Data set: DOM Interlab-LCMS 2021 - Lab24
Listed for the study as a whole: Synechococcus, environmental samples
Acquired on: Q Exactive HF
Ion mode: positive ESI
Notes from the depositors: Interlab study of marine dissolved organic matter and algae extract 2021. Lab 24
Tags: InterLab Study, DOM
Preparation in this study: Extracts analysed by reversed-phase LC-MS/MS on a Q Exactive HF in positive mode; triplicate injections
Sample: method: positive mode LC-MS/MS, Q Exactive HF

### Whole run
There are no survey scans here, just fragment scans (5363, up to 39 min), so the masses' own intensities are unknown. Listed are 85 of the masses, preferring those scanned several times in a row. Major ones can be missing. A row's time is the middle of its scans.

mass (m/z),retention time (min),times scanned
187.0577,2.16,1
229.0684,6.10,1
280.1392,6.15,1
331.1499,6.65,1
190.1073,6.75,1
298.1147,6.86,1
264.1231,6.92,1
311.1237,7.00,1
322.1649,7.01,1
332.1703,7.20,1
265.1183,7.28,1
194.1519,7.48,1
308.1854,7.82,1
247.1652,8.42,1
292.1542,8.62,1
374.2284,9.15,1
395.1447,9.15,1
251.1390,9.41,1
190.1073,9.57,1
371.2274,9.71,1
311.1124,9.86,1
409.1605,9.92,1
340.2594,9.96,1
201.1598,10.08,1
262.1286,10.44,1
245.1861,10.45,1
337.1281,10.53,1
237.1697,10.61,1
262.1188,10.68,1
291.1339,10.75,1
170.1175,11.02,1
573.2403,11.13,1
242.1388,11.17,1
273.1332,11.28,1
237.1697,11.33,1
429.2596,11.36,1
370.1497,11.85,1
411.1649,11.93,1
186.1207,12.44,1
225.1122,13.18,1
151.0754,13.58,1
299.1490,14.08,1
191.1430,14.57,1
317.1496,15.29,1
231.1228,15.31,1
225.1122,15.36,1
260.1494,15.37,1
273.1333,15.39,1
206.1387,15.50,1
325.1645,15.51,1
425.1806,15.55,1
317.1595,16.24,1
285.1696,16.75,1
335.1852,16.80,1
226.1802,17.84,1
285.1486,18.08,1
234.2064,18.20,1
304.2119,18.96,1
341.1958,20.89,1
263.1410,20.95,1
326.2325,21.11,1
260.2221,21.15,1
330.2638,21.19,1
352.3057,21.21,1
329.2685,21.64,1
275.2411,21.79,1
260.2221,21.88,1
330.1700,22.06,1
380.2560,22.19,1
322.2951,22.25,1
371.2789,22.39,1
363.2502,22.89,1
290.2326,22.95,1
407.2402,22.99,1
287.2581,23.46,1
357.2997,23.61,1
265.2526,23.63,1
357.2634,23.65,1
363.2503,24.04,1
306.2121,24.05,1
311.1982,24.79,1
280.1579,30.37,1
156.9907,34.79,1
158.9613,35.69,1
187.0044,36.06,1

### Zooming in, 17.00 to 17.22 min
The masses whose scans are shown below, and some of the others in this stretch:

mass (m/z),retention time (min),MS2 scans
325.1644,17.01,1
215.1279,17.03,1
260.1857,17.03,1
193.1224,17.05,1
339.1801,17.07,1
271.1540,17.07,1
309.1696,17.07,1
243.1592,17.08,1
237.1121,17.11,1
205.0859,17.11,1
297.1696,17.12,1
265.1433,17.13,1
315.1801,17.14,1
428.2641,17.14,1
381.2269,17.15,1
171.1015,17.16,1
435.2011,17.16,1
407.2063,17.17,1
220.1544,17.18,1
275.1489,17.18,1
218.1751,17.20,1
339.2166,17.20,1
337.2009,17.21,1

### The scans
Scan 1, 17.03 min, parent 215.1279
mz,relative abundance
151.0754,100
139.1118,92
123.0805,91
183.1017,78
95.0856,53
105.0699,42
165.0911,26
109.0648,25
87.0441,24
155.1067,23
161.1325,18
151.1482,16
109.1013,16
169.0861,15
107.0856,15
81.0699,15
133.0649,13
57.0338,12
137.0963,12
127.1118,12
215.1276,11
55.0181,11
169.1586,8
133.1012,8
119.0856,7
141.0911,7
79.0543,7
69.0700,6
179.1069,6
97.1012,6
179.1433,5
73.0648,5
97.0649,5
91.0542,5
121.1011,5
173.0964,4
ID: C11H19O4+; most likely C11H18O4 as [M+H]+. No structure assigned. Confidence 0.91.
Assigned peaks:
- m/z 55.0181 C3H3O+ loss of C8H16O3
- m/z 57.0338 C3H5O+ loss of C8H14O3
- m/z 69.0700 C5H9+ loss of C6H10O4
- m/z 73.0648 C4H9O+ loss of C7H10O3
- m/z 79.0543 C6H7+ loss of C5H12O4
- m/z 81.0699 C6H9+ loss of C5H10O4
- m/z 87.0441 C4H7O2+ loss of C7H12O2
- m/z 91.0542 C7H7+
- m/z 95.0856 C7H11+ loss of C4H8O4
- m/z 97.0649 C6H9O+ loss of C5H10O3
- m/z 97.1012 C7H13+ loss of C4H6O4
- m/z 105.0699 C8H9+
- m/z 107.0856 C8H11+ loss of C3H8O4
- m/z 109.0648 C7H9O+ loss of C4H10O3
- m/z 109.1013 C8H13+ loss of C3H6O4
- m/z 119.0856 C9H11+
- m/z 121.1011 C9H13+ loss of C2H6O4
- m/z 123.0805 C8H11O+ loss of C3H8O3
- m/z 127.1118 C8H15O+ loss of C3H4O3
- m/z 133.0649 C9H9O+
- m/z 133.1012 C10H13+
- m/z 137.0963 C9H13O+ loss of C2H6O3
- m/z 139.1118 C9H15O+ loss of C2H4O3
- m/z 141.0911 C8H13O2+ loss of C3H6O2
- m/z 151.0754 C9H11O2+
- m/z 155.1067 C9H15O2+ loss of C2H4O2
- m/z 165.0911 C10H13O2+
- m/z 169.0861 C9H13O3+ loss of C2H6O
- m/z 179.1069 C11H15O2+ loss of 2 H2O
- m/z 183.1017 C10H15O3+ loss of CH4O
- m/z 215.1276 C11H19O4+ precursor

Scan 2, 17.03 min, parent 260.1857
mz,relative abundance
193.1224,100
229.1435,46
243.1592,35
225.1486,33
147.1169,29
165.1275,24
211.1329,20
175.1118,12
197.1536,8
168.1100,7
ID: Composition C13H26NO4+; not identified further. Confidence 1.00.
Assigned peaks:
- m/z 147.1169 C11H15+
- m/z 165.1275 C11H17O+
- m/z 175.1118 C12H15O+
- m/z 193.1224 C12H17O2+
- m/z 197.1536 C12H21O2+ loss of CH5NO2
- m/z 211.1329 C12H19O3+
- m/z 225.1486 C13H21O3+ loss of H2O + NH3
- m/z 229.1435 C12H21O4+ loss of CH5N
- m/z 243.1592 C13H23O4+ loss of NH3

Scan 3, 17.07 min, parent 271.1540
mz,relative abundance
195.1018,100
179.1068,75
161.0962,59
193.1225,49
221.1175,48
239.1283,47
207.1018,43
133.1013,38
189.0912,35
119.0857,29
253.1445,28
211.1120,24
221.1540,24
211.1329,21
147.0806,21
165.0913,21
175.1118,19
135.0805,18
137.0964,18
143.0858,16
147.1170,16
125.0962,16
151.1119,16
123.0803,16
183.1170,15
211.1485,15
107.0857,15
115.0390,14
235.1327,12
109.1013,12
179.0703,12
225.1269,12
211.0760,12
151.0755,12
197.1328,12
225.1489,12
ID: Composition C14H23O5+; not identified further. Confidence 1.00.
Assigned peaks:
- m/z 107.0857 C8H11+ loss of C6H12O5
- m/z 109.1013 C8H13+ loss of C6H10O5
- m/z 115.0390 C5H7O3+ loss of C9H16O2
- m/z 119.0857 C9H11+ loss of C5H12O5
- m/z 123.0803 C8H11O+ loss of C6H12O4
- m/z 125.0962 C8H13O+ loss of C6H10O4
- m/z 133.1013 C10H13+ loss of C4H10O5
- m/z 135.0805 C9H11O+ loss of C5H12O4
- m/z 137.0964 C9H13O+ loss of C5H10O4
- m/z 143.0858 C11H11+
- m/z 147.0806 C10H11O+
- m/z 147.1170 C11H15+ loss of C3H8O5
- m/z 151.0755 C9H11O2+ loss of C5H12O3
- m/z 151.1119 C10H15O+ loss of C4H8O4
- m/z 161.0962 C11H13O+
- m/z 165.0913 C10H13O2+ loss of C4H10O3
- m/z 175.1118 C12H15O+
- m/z 179.1068 C11H15O2+ loss of C3H8O3
- m/z 189.0912 C12H13O2+
- m/z 193.1225 C12H17O2+ loss of C2H6O3
- m/z 195.1018 C11H15O3+ loss of C3H8O2
- m/z 207.1018 C12H15O3+
- m/z 211.1329 C12H19O3+ loss of C2H4O2
- m/z 221.1175 C13H17O3+
- m/z 225.1489 C13H21O3+ loss of CH2O2
- m/z 235.1327 C14H19O3+ loss of 2 H2O
- m/z 239.1283 C13H19O4+ loss of CH4O
- m/z 253.1445 C14H21O4+ loss of H2O

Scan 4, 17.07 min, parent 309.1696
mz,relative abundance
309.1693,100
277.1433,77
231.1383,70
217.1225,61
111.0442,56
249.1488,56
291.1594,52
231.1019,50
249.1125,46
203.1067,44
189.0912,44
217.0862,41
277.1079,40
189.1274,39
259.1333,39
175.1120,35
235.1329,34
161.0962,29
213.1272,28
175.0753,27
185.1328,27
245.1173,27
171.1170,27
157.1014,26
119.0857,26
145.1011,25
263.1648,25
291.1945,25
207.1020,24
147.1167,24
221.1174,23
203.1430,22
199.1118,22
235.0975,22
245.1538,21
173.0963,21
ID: Composition C17H25O5+; not identified further. Confidence 1.00.
Assigned peaks:
- m/z 111.0442 C6H7O2+ loss of C11H18O3
- m/z 119.0857 C9H11+ loss of C8H14O5
- m/z 145.1011 C11H13+ loss of C6H12O5
- m/z 147.1167 C11H15+ loss of C6H10O5
- m/z 157.1014 C12H13+ loss of C5H12O5
- m/z 161.0962 C11H13O+ loss of C6H12O4
- m/z 171.1170 C13H15+ loss of C4H10O5
- m/z 173.0963 C12H13O+ loss of C5H12O4
- m/z 175.0753 C11H11O2+ loss of C6H14O3
- m/z 175.1120 C12H15O+ loss of C5H10O4
- m/z 185.1328 C14H17+ loss of C3H8O5
- m/z 189.0912 C12H13O2+ loss of C5H12O3
- m/z 189.1274 C13H17O+ loss of C4H8O4
- m/z 199.1118 C14H15O+
- m/z 203.1067 C13H15O2+ loss of C4H10O3
- m/z 203.1430 C14H19O+ loss of C3H6O4
- m/z 207.1020 C12H15O3+ loss of C5H10O2
- m/z 213.1272 C15H17O+
- m/z 217.1225 C14H17O2+ loss of C3H8O3
- m/z 221.1174 C13H17O3+ loss of C4H8O2
- m/z 231.1019 C14H15O3+
- m/z 231.1383 C15H19O2+ loss of C2H6O3
- m/z 235.0975 C13H15O4+ loss of C4H10O
- m/z 235.1329 C14H19O3+ loss of C3H6O2
- m/z 245.1173 C15H17O3+
- m/z 245.1538 C16H21O2+ loss of CH2O2 + H2O
- m/z 249.1125 C14H17O4+ loss of C3H8O
- m/z 249.1488 C15H21O3+ loss of C2H4O2
- m/z 259.1333 C16H19O3+
- m/z 263.1648 C16H23O3+ loss of CH2O2
- m/z 277.1433 C16H21O4+ loss of CH4O
- m/z 291.1594 C17H23O4+ loss of H2O
- m/z 309.1693 C17H25O5+ precursor

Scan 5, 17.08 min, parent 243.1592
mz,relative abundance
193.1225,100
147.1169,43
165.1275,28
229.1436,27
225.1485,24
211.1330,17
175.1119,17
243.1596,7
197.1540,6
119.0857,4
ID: Composition C13H23O4+; not identified further. Confidence 1.00.
Assigned peaks:
- m/z 119.0857 C9H11+
- m/z 147.1169 C11H15+
- m/z 165.1275 C11H17O+ loss of C2H6O3
- m/z 175.1119 C12H15O+
- m/z 193.1225 C12H17O2+
- m/z 197.1540 C12H21O2+ loss of CH2O2
- m/z 211.1330 C12H19O3+ loss of CH4O
- m/z 225.1485 C13H21O3+ loss of H2O
- m/z 229.1436 C12H21O4+ loss of CH2
- m/z 243.1596 C13H23O4+ precursor

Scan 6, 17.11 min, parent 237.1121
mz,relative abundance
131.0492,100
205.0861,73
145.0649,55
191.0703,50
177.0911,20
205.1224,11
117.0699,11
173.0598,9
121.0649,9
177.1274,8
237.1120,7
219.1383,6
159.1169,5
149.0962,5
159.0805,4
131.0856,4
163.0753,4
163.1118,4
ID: Composition C13H17O4+; not identified further. Confidence 1.00.
Assigned peaks:
- m/z 117.0699 C9H9+ loss of C4H8O4
- m/z 121.0649 C8H9O+ loss of C5H8O3
- m/z 131.0492 C9H7O+ loss of C4H10O3
- m/z 131.0856 C10H11+ loss of C3H6O4
- m/z 145.0649 C10H9O+ loss of C3H8O3
- m/z 149.0962 C10H13O+ loss of C3H4O3
- m/z 159.0805 C11H11O+ loss of C2H6O3
- m/z 159.1169 C12H15+ loss of CH2O4
- m/z 163.0753 C10H11O2+ loss of C3H6O2
- m/z 163.1118 C11H15O+ loss of C2H2O3
- m/z 173.0598 C11H9O2+
- m/z 177.0911 C11H13O2+ loss of C2H4O2
- m/z 191.0703 C11H11O3+ loss of C2H6O
- m/z 205.0861 C12H13O3+ loss of CH4O
- m/z 237.1120 C13H17O4+ precursor

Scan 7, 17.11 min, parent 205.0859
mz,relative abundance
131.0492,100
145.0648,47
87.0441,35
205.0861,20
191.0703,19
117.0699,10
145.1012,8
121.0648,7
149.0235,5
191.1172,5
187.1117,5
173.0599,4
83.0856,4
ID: Composition C12H13O3+; not identified further. Confidence 1.00.
Assigned peaks:
- m/z 87.0441 C4H7O2+ loss of C8H6O
- m/z 117.0699 C9H9+ loss of C3H4O3
- m/z 121.0648 C8H9O+ loss of C4H4O2
- m/z 131.0492 C9H7O+ loss of C3H6O2
- m/z 145.0648 C10H9O+ loss of C2H4O2
- m/z 149.0235 C8H5O3+ loss of C4H8
- m/z 173.0599 C11H9O2+ loss of CH4O
- m/z 191.0703 C11H11O3+ loss of CH2
- m/z 205.0861 C12H13O3+ precursor

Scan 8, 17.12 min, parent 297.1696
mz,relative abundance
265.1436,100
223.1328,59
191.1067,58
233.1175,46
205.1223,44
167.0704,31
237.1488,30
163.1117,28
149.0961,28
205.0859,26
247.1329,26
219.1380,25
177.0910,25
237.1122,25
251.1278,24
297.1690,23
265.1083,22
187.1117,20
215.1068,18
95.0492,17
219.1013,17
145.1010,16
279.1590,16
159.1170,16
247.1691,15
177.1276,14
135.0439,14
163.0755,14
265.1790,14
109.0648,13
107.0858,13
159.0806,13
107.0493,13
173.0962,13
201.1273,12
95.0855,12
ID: C16H25O5+; most likely C16H24O5 as [M+H]+. No structure assigned. Confidence 0.87.
Assigned peaks:
- m/z 95.0492 C6H7O+
- m/z 95.0855 C7H11+
- m/z 107.0493 C7H7O+ loss of C9H18O4
- m/z 107.0858 C8H11+ loss of C8H14O5
- m/z 109.0648 C7H9O+ loss of C9H16O4
- m/z 135.0439 C8H7O2+ loss of C8H18O3
- m/z 145.1010 C11H13+ loss of C5H12O5
- m/z 149.0961 C10H13O+ loss of C6H12O4
- m/z 159.0806 C11H11O+
- m/z 159.1170 C12H15+ loss of C4H10O5
- m/z 163.0755 C10H11O2+ loss of C6H14O3
- m/z 163.1117 C11H15O+ loss of C5H10O4
- m/z 167.0704 C9H11O3+ loss of C7H14O2
- m/z 177.0910 C11H13O2+ loss of C5H12O3
- m/z 177.1276 C12H17O+ loss of C4H8O4
- m/z 187.1117 C13H15O+
- m/z 191.1067 C12H15O2+ loss of C4H10O3
- m/z 201.1273 C14H17O+
- m/z 205.1223 C13H17O2+ loss of C3H8O3
- m/z 215.1068 C14H15O2+
- m/z 219.1013 C13H15O3+
- m/z 219.1380 C14H19O2+ loss of C2H6O3
- m/z 223.1328 C13H19O3+ loss of C3H6O2
- m/z 233.1175 C14H17O3+
- m/z 237.1122 C13H17O4+ loss of C3H8O
- m/z 237.1488 C14H21O3+ loss of C2H4O2
- m/z 247.1329 C15H19O3+
- m/z 251.1278 C14H19O4+ loss of C2H6O
- m/z 265.1436 C15H21O4+ loss of CH4O
- m/z 279.1590 C16H23O4+ loss of H2O
- m/z 297.1690 C16H25O5+ precursor

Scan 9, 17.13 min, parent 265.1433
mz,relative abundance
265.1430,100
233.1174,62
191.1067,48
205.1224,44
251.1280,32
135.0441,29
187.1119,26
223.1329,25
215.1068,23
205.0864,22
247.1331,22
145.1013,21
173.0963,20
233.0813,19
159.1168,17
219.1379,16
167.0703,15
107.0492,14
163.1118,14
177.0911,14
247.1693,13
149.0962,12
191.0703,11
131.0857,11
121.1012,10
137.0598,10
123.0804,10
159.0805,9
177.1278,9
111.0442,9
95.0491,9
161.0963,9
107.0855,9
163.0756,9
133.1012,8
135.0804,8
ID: Composition C15H21O4+; not identified further. Confidence 1.00.
Assigned peaks:
- m/z 95.0491 C6H7O+ loss of C9H14O3
- m/z 107.0492 C7H7O+ loss of C8H14O3
- m/z 107.0855 C8H11+ loss of C7H10O4
- m/z 111.0442 C6H7O2+ loss of C9H14O2
- m/z 121.1012 C9H13+ loss of C6H8O4
- m/z 123.0804 C8H11O+ loss of C7H10O3
- m/z 131.0857 C10H11+ loss of C5H10O4
- m/z 133.1012 C10H13+ loss of C5H8O4
- m/z 135.0441 C8H7O2+ loss of C7H14O2
- m/z 135.0804 C9H11O+ loss of C6H10O3
- m/z 137.0598 C8H9O2+ loss of C7H12O2
- m/z 145.1013 C11H13+ loss of C4H8O4
- m/z 149.0962 C10H13O+ loss of C5H8O3
- m/z 159.0805 C11H11O+ loss of C4H10O3
- m/z 159.1168 C12H15+ loss of C3H6O4
- m/z 161.0963 C11H13O+ loss of C4H8O3
- m/z 163.0756 C10H11O2+ loss of C5H10O2
- m/z 163.1118 C11H15O+ loss of C4H6O3
- m/z 167.0703 C9H11O3+ loss of C6H10O
- m/z 173.0963 C12H13O+ loss of C3H8O3
- m/z 177.0911 C11H13O2+ loss of C4H8O2
- m/z 177.1278 C12H17O+ loss of C3H4O3
- m/z 187.1119 C13H15O+ loss of C2H6O3
- m/z 191.0703 C11H11O3+ loss of C4H10O
- m/z 191.1067 C12H15O2+ loss of C3H6O2
- m/z 205.0864 C12H13O3+ loss of C3H8O
- m/z 205.1224 C13H17O2+ loss of C2H4O2
- m/z 215.1068 C14H15O2+
- m/z 219.1379 C14H19O2+ loss of CH2O2
- m/z 223.1329 C13H19O3+ loss of C2H2O
- m/z 233.1174 C14H17O3+ loss of CH4O
- m/z 247.1331 C15H19O3+ loss of H2O
- m/z 251.1280 C14H19O4+ loss of CH2
- m/z 265.1430 C15H21O4+ precursor

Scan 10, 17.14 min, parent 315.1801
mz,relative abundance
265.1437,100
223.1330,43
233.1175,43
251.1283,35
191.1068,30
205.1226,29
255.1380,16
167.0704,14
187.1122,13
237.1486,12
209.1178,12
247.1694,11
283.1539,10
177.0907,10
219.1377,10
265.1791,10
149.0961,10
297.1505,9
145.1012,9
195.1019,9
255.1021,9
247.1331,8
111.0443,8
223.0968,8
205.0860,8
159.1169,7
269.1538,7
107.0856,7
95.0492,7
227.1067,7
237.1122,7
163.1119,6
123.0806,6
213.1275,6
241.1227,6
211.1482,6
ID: C16H27O6+; most likely C16H26O6 as [M+H]+. No structure assigned. Confidence 0.93.
Assigned peaks:
- m/z 95.0492 C6H7O+
- m/z 107.0856 C8H11+
- m/z 111.0443 C6H7O2+
- m/z 123.0806 C8H11O+ loss of C8H16O5
- m/z 145.1012 C11H13+
- m/z 149.0961 C10H13O+ loss of C6H14O5
- m/z 159.1169 C12H15+
- m/z 163.1119 C11H15O+ loss of C5H12O5
- m/z 167.0704 C9H11O3+ loss of C7H16O3
- m/z 187.1122 C13H15O+
- m/z 195.1019 C11H15O3+ loss of C5H12O3
- m/z 205.1226 C13H17O2+
- m/z 209.1178 C12H17O3+ loss of C4H10O3
- m/z 213.1275 C15H17O+
- m/z 219.1377 C14H19O2+
- m/z 223.1330 C13H19O3+ loss of C3H8O3
- m/z 227.1067 C15H15O2+
- m/z 233.1175 C14H17O3+
- m/z 237.1122 C13H17O4+
- m/z 237.1486 C14H21O3+ loss of C2H6O3
- m/z 247.1331 C15H19O3+
- m/z 251.1283 C14H19O4+
- m/z 265.1437 C15H21O4+
- m/z 283.1539 C15H23O5+ loss of CH4O

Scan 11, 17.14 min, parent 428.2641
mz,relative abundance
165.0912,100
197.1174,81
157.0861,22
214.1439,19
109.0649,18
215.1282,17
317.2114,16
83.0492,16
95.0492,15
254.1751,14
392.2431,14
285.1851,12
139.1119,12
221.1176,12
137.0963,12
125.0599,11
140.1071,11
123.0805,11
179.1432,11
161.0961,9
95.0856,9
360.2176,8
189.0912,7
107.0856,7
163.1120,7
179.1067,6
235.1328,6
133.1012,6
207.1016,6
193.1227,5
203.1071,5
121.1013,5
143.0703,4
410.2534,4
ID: Composition C22H38NO7+; not identified further. Confidence 1.00.
Assigned peaks:
- m/z 83.0492 C5H7O+
- m/z 95.0492 C6H7O+
- m/z 95.0856 C7H11+
- m/z 107.0856 C8H11+
- m/z 109.0649 C7H9O+
- m/z 121.1013 C9H13+
- m/z 123.0805 C8H11O+
- m/z 125.0599 C7H9O2+
- m/z 133.1012 C10H13+
- m/z 137.0963 C9H13O+
- m/z 139.1119 C9H15O+
- m/z 140.1071 C8H14NO+
- m/z 143.0703 C7H11O3+
- m/z 157.0861 C8H13O3+
- m/z 161.0961 C11H13O+
- m/z 163.1120 C11H15O+
- m/z 165.0912 C10H13O2+
- m/z 179.1067 C11H15O2+
- m/z 179.1432 C12H19O+
- m/z 189.0912 C12H13O2+
- m/z 193.1227 C12H17O2+
- m/z 197.1174 C11H17O3+
- m/z 203.1071 C13H15O2+
- m/z 207.1016 C12H15O3+
- m/z 214.1439 C11H20NO3+
- m/z 215.1282 C11H19O4+
- m/z 221.1176 C13H17O3+
- m/z 235.1328 C14H19O3+ loss of C8H19NO4
- m/z 254.1751 C14H24NO3+ loss of C8H14O4
- m/z 285.1851 C19H25O2+
- m/z 317.2114 C20H29O3+
- m/z 360.2176 C21H30NO4+
- m/z 392.2431 C22H34NO5+ loss of 2 H2O
- m/z 410.2534 C22H36NO6+ loss of H2O

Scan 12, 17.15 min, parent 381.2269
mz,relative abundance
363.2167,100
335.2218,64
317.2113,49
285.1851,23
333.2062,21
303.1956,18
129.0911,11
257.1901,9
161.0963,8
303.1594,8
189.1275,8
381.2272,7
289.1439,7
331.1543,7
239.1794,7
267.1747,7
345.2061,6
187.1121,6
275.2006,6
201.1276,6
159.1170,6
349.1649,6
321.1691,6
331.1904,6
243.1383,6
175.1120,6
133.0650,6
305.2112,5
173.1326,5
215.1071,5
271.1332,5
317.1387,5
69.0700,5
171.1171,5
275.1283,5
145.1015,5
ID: Composition C21H33O6+; not identified further. Confidence 0.99.
Assigned peaks:
- m/z 69.0700 C5H9+
- m/z 129.0911 C7H13O2+
- m/z 133.0650 C9H9O+
- m/z 145.1015 C11H13+
- m/z 159.1170 C12H15+
- m/z 161.0963 C11H13O+
- m/z 171.1171 C13H15+
- m/z 173.1326 C13H17+
- m/z 175.1120 C12H15O+
- m/z 187.1121 C13H15O+ loss of C8H18O5
- m/z 189.1275 C13H17O+ loss of C8H16O5
- m/z 201.1276 C14H17O+ loss of C7H16O5
- m/z 239.1794 C18H23+
- m/z 257.1901 C18H25O+ loss of C3H8O5
- m/z 267.1747 C19H23O+
- m/z 275.2006 C18H27O2+ loss of C3H6O4
- m/z 285.1851 C19H25O2+
- m/z 303.1594 C18H23O4+
- m/z 303.1956 C19H27O3+ loss of C2H6O3
- m/z 305.2112 C19H29O3+ loss of C2H4O3
- m/z 317.2113 C20H29O3+ loss of CH2O2 + H2O
- m/z 321.1691 C18H25O5+ loss of C3H8O
- m/z 331.1904 C20H27O4+
- m/z 333.2062 C20H29O4+ loss of CH4O2
- m/z 335.2218 C20H31O4+ loss of CH2O2
- m/z 345.2061 C21H29O4+ loss of 2 H2O
- m/z 363.2167 C21H31O5+ loss of H2O
- m/z 381.2272 C21H33O6+ precursor

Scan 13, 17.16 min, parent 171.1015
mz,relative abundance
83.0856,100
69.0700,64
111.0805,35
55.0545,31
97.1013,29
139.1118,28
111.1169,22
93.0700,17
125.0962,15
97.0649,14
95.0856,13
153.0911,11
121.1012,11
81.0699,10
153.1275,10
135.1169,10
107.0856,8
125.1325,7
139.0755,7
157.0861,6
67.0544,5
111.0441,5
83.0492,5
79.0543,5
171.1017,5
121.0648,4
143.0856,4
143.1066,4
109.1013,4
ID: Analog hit: FA 13:1;O2 | [M+H-H2O]+ | delta -56.0626 | -C4H8. Ion formula C9H15O3+. The scaffold is a hypothesis.
Assigned peaks:
- m/z 55.0545 C4H7+ loss of C5H8O3
- m/z 67.0544 C5H7+ loss of C4H8O3
- m/z 69.0700 C5H9+ loss of C4H6O3
- m/z 79.0543 C6H7+ loss of C3H8O3
- m/z 81.0699 C6H9+ loss of C3H6O3
- m/z 83.0492 C5H7O+ loss of C4H8O2
- m/z 83.0856 C6H11+ loss of C3H4O3
- m/z 93.0700 C7H9+ loss of C2H6O3
- m/z 95.0856 C7H11+ loss of C2H4O3
- m/z 97.0649 C6H9O+ loss of C3H6O2
- m/z 97.1013 C7H13+ loss of C2H2O3
- m/z 107.0856 C8H11+ loss of CH2O2 + H2O
- m/z 109.1013 C8H13+ loss of CH2O3
- m/z 111.0805 C7H11O+ loss of C2H4O2
- m/z 125.0962 C8H13O+ loss of CH2O2
- m/z 171.1017 C9H15O3+ precursor

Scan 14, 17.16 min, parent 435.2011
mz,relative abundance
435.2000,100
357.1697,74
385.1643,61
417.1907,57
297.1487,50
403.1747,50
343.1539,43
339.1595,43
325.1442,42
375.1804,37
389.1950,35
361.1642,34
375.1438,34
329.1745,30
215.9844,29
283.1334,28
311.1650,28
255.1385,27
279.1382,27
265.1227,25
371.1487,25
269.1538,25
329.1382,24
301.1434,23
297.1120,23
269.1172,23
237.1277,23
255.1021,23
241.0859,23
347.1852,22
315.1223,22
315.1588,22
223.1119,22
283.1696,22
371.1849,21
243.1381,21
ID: C23H31O8+; most likely C23H30O8 as [M+H]+. No structure assigned. Confidence 0.88.
Assigned peaks:
- m/z 223.1119 C16H15O+
- m/z 237.1277 C17H17O+ loss of C6H14O7
- m/z 241.0859 C15H13O3+ loss of C8H18O5
- m/z 243.1381 C16H19O2+ loss of C7H12O6
- m/z 255.1021 C16H15O3+ loss of C7H16O5
- m/z 255.1385 C17H19O2+ loss of C6H12O6
- m/z 269.1172 C17H17O3+ loss of C6H14O5
- m/z 269.1538 C18H21O2+ loss of C5H10O6
- m/z 283.1334 C18H19O3+ loss of C5H12O5
- m/z 283.1696 C19H23O2+ loss of C4H8O6
- m/z 297.1487 C19H21O3+ loss of C4H10O5
- m/z 301.1434 C18H21O4+ loss of C5H10O4
- m/z 311.1650 C20H23O3+ loss of C3H8O5
- m/z 315.1223 C18H19O5+ loss of C5H12O3
- m/z 315.1588 C19H23O4+ loss of C4H8O4
- m/z 325.1442 C20H21O4+
- m/z 329.1382 C19H21O5+ loss of C4H10O3
- m/z 329.1745 C20H25O4+ loss of C3H6O4
- m/z 339.1595 C21H23O4+
- m/z 343.1539 C20H23O5+ loss of C3H8O3
- m/z 347.1852 C20H27O5+ loss of C3H4O3
- m/z 357.1697 C21H25O5+ loss of C2H6O3
- m/z 361.1642 C20H25O6+ loss of C3H6O2
- m/z 371.1487 C21H23O6+
- m/z 371.1849 C22H27O5+ loss of CH2O2 + H2O
- m/z 375.1438 C20H23O7+ loss of C3H8O
- m/z 375.1804 C21H27O6+ loss of C2H4O2
- m/z 385.1643 C22H25O6+
- m/z 403.1747 C22H27O7+ loss of CH4O
- m/z 417.1907 C23H29O7+ loss of H2O
- m/z 435.2000 C23H31O8+ precursor

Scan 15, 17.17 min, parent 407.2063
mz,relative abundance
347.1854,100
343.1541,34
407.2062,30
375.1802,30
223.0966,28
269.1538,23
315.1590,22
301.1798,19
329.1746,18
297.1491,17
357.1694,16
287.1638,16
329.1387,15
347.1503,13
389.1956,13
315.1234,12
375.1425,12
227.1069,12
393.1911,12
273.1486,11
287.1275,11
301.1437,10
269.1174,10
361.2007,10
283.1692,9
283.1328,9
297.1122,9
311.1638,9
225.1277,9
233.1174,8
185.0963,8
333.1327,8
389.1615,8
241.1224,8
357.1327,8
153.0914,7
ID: C22H31O7+; most likely C22H30O7 as [M+H]+. No structure assigned. Confidence 0.86.
Assigned peaks:
- m/z 153.0914 C9H13O2+
- m/z 185.0963 C13H13O+
- m/z 223.0966 C12H15O4+ loss of C10H16O3
- m/z 225.1277 C16H17O+ loss of C6H14O6
- m/z 227.1069 C15H15O2+ loss of C7H16O5
- m/z 233.1174 C14H17O3+ loss of C8H14O4
- m/z 241.1224 C16H17O2+ loss of C6H14O5
- m/z 269.1538 C18H21O2+ loss of C4H10O5
- m/z 273.1486 C17H21O3+ loss of C5H10O4
- m/z 283.1692 C19H23O2+ loss of C3H8O5
- m/z 287.1275 C17H19O4+ loss of C5H12O3
- m/z 287.1638 C18H23O3+ loss of C4H8O4
- m/z 297.1491 C19H21O3+
- m/z 301.1437 C18H21O4+ loss of C4H10O3
- m/z 301.1798 C19H25O3+ loss of C3H6O4
- m/z 311.1638 C20H23O3+
- m/z 315.1590 C19H23O4+ loss of C3H8O3
- m/z 329.1387 C19H21O5+
- m/z 329.1746 C20H25O4+ loss of C2H6O3
- m/z 333.1327 C18H21O6+ loss of C4H10O
- m/z 343.1541 C20H23O5+
- m/z 347.1854 C20H27O5+ loss of C2H4O2
- m/z 357.1694 C21H25O5+
- m/z 361.2007 C21H29O5+ loss of CH2O2
- m/z 375.1802 C21H27O6+ loss of CH4O
- m/z 389.1956 C22H29O6+ loss of H2O
- m/z 393.1911 C21H29O7+ loss of CH2
- m/z 407.2062 C22H31O7+ precursor

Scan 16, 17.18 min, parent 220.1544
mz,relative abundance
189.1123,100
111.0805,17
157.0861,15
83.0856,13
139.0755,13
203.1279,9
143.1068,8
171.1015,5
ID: C10H22NO4+; most likely C10H18O4 as [M+NH4]+. No structure assigned. Confidence 0.98.
Assigned peaks:
- m/z 83.0856 C6H11+ loss of C4H11NO4
- m/z 111.0805 C7H11O+
- m/z 139.0755 C8H11O2+
- m/z 143.1068 C8H15O2+ loss of C2H7NO2
- m/z 157.0861 C8H13O3+
- m/z 171.1015 C9H15O3+
- m/z 189.1123 C9H17O4+ loss of CH5N
- m/z 203.1279 C10H19O4+ loss of NH3
Chance of each structure for C10H18O4 [M+NH4]+:
- 0.43 Dimethyl suberate, COC(=O)CCCCCCC(=O)OC
- 0.04 COC(=O)CCCCCCCC(=O)O
- 0.03 Sebacic acid, O=C(O)CCCCCCCCC(=O)O
- 0.50 none of these

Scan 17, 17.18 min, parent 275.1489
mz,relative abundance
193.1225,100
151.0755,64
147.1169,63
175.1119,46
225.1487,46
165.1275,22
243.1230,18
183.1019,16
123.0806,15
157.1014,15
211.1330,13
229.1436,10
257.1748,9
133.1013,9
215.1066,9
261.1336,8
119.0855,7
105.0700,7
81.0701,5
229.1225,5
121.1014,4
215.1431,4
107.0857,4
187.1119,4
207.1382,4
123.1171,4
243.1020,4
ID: C13H23O6+; most likely C13H22O6 as [M+H]+. No structure assigned. Confidence 0.86.
Assigned peaks:
- m/z 81.0701 C6H9+ loss of C7H14O6
- m/z 105.0700 C8H9+
- m/z 107.0857 C8H11+ loss of C5H12O6
- m/z 119.0855 C9H11+
- m/z 121.1014 C9H13+ loss of C4H10O6
- m/z 123.0806 C8H11O+ loss of C5H12O5
- m/z 123.1171 C9H15+ loss of C4H8O6
- m/z 133.1013 C10H13+
- m/z 147.1169 C11H15+
- m/z 151.0755 C9H11O2+
- m/z 157.1014 C12H13+
- m/z 165.1275 C11H17O+ loss of C2H6O5
- m/z 175.1119 C12H15O+
- m/z 183.1019 C10H15O3+ loss of C3H8O3
- m/z 193.1225 C12H17O2+
- m/z 211.1330 C12H19O3+ loss of CH2O2 + H2O
- m/z 229.1436 C12H21O4+ loss of CH2O2
- m/z 243.1230 C12H19O5+ loss of CH4O
- m/z 261.1336 C12H21O6+ loss of CH2

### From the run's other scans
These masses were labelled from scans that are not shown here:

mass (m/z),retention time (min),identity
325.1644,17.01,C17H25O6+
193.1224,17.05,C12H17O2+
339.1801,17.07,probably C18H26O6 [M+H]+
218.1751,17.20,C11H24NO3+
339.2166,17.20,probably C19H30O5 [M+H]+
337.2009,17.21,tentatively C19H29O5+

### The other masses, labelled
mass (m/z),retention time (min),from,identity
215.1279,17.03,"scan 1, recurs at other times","probably C11H18O4 [M+H]+ (perhaps background, or a peak's tail)"
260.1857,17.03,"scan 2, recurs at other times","C13H26NO4+ (perhaps background, or a peak's tail)"
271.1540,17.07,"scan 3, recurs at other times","C14H23O5+ (perhaps background, or a peak's tail)"
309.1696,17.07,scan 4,C17H25O5+
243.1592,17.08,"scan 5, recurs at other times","C13H23O4+ (perhaps background, or a peak's tail)"
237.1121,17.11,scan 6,C13H17O4+
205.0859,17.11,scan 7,C12H13O3+
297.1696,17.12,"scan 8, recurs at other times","probably C16H24O5 [M+H]+ (perhaps background, or a peak's tail)"
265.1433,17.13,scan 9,C15H21O4+
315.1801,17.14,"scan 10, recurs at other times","probably C16H26O6 [M+H]+ (perhaps background, or a peak's tail)"
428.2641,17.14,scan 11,C22H38NO7+
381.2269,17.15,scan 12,C21H33O6+
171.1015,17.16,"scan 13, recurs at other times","C9H15O3+ (perhaps background, or a peak's tail)"
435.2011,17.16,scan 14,probably C23H30O8 [M+H]+
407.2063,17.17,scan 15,probably C22H30O7 [M+H]+
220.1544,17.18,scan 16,probably C10H18O4 [M+NH4]+
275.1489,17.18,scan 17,probably C13H22O6 [M+H]+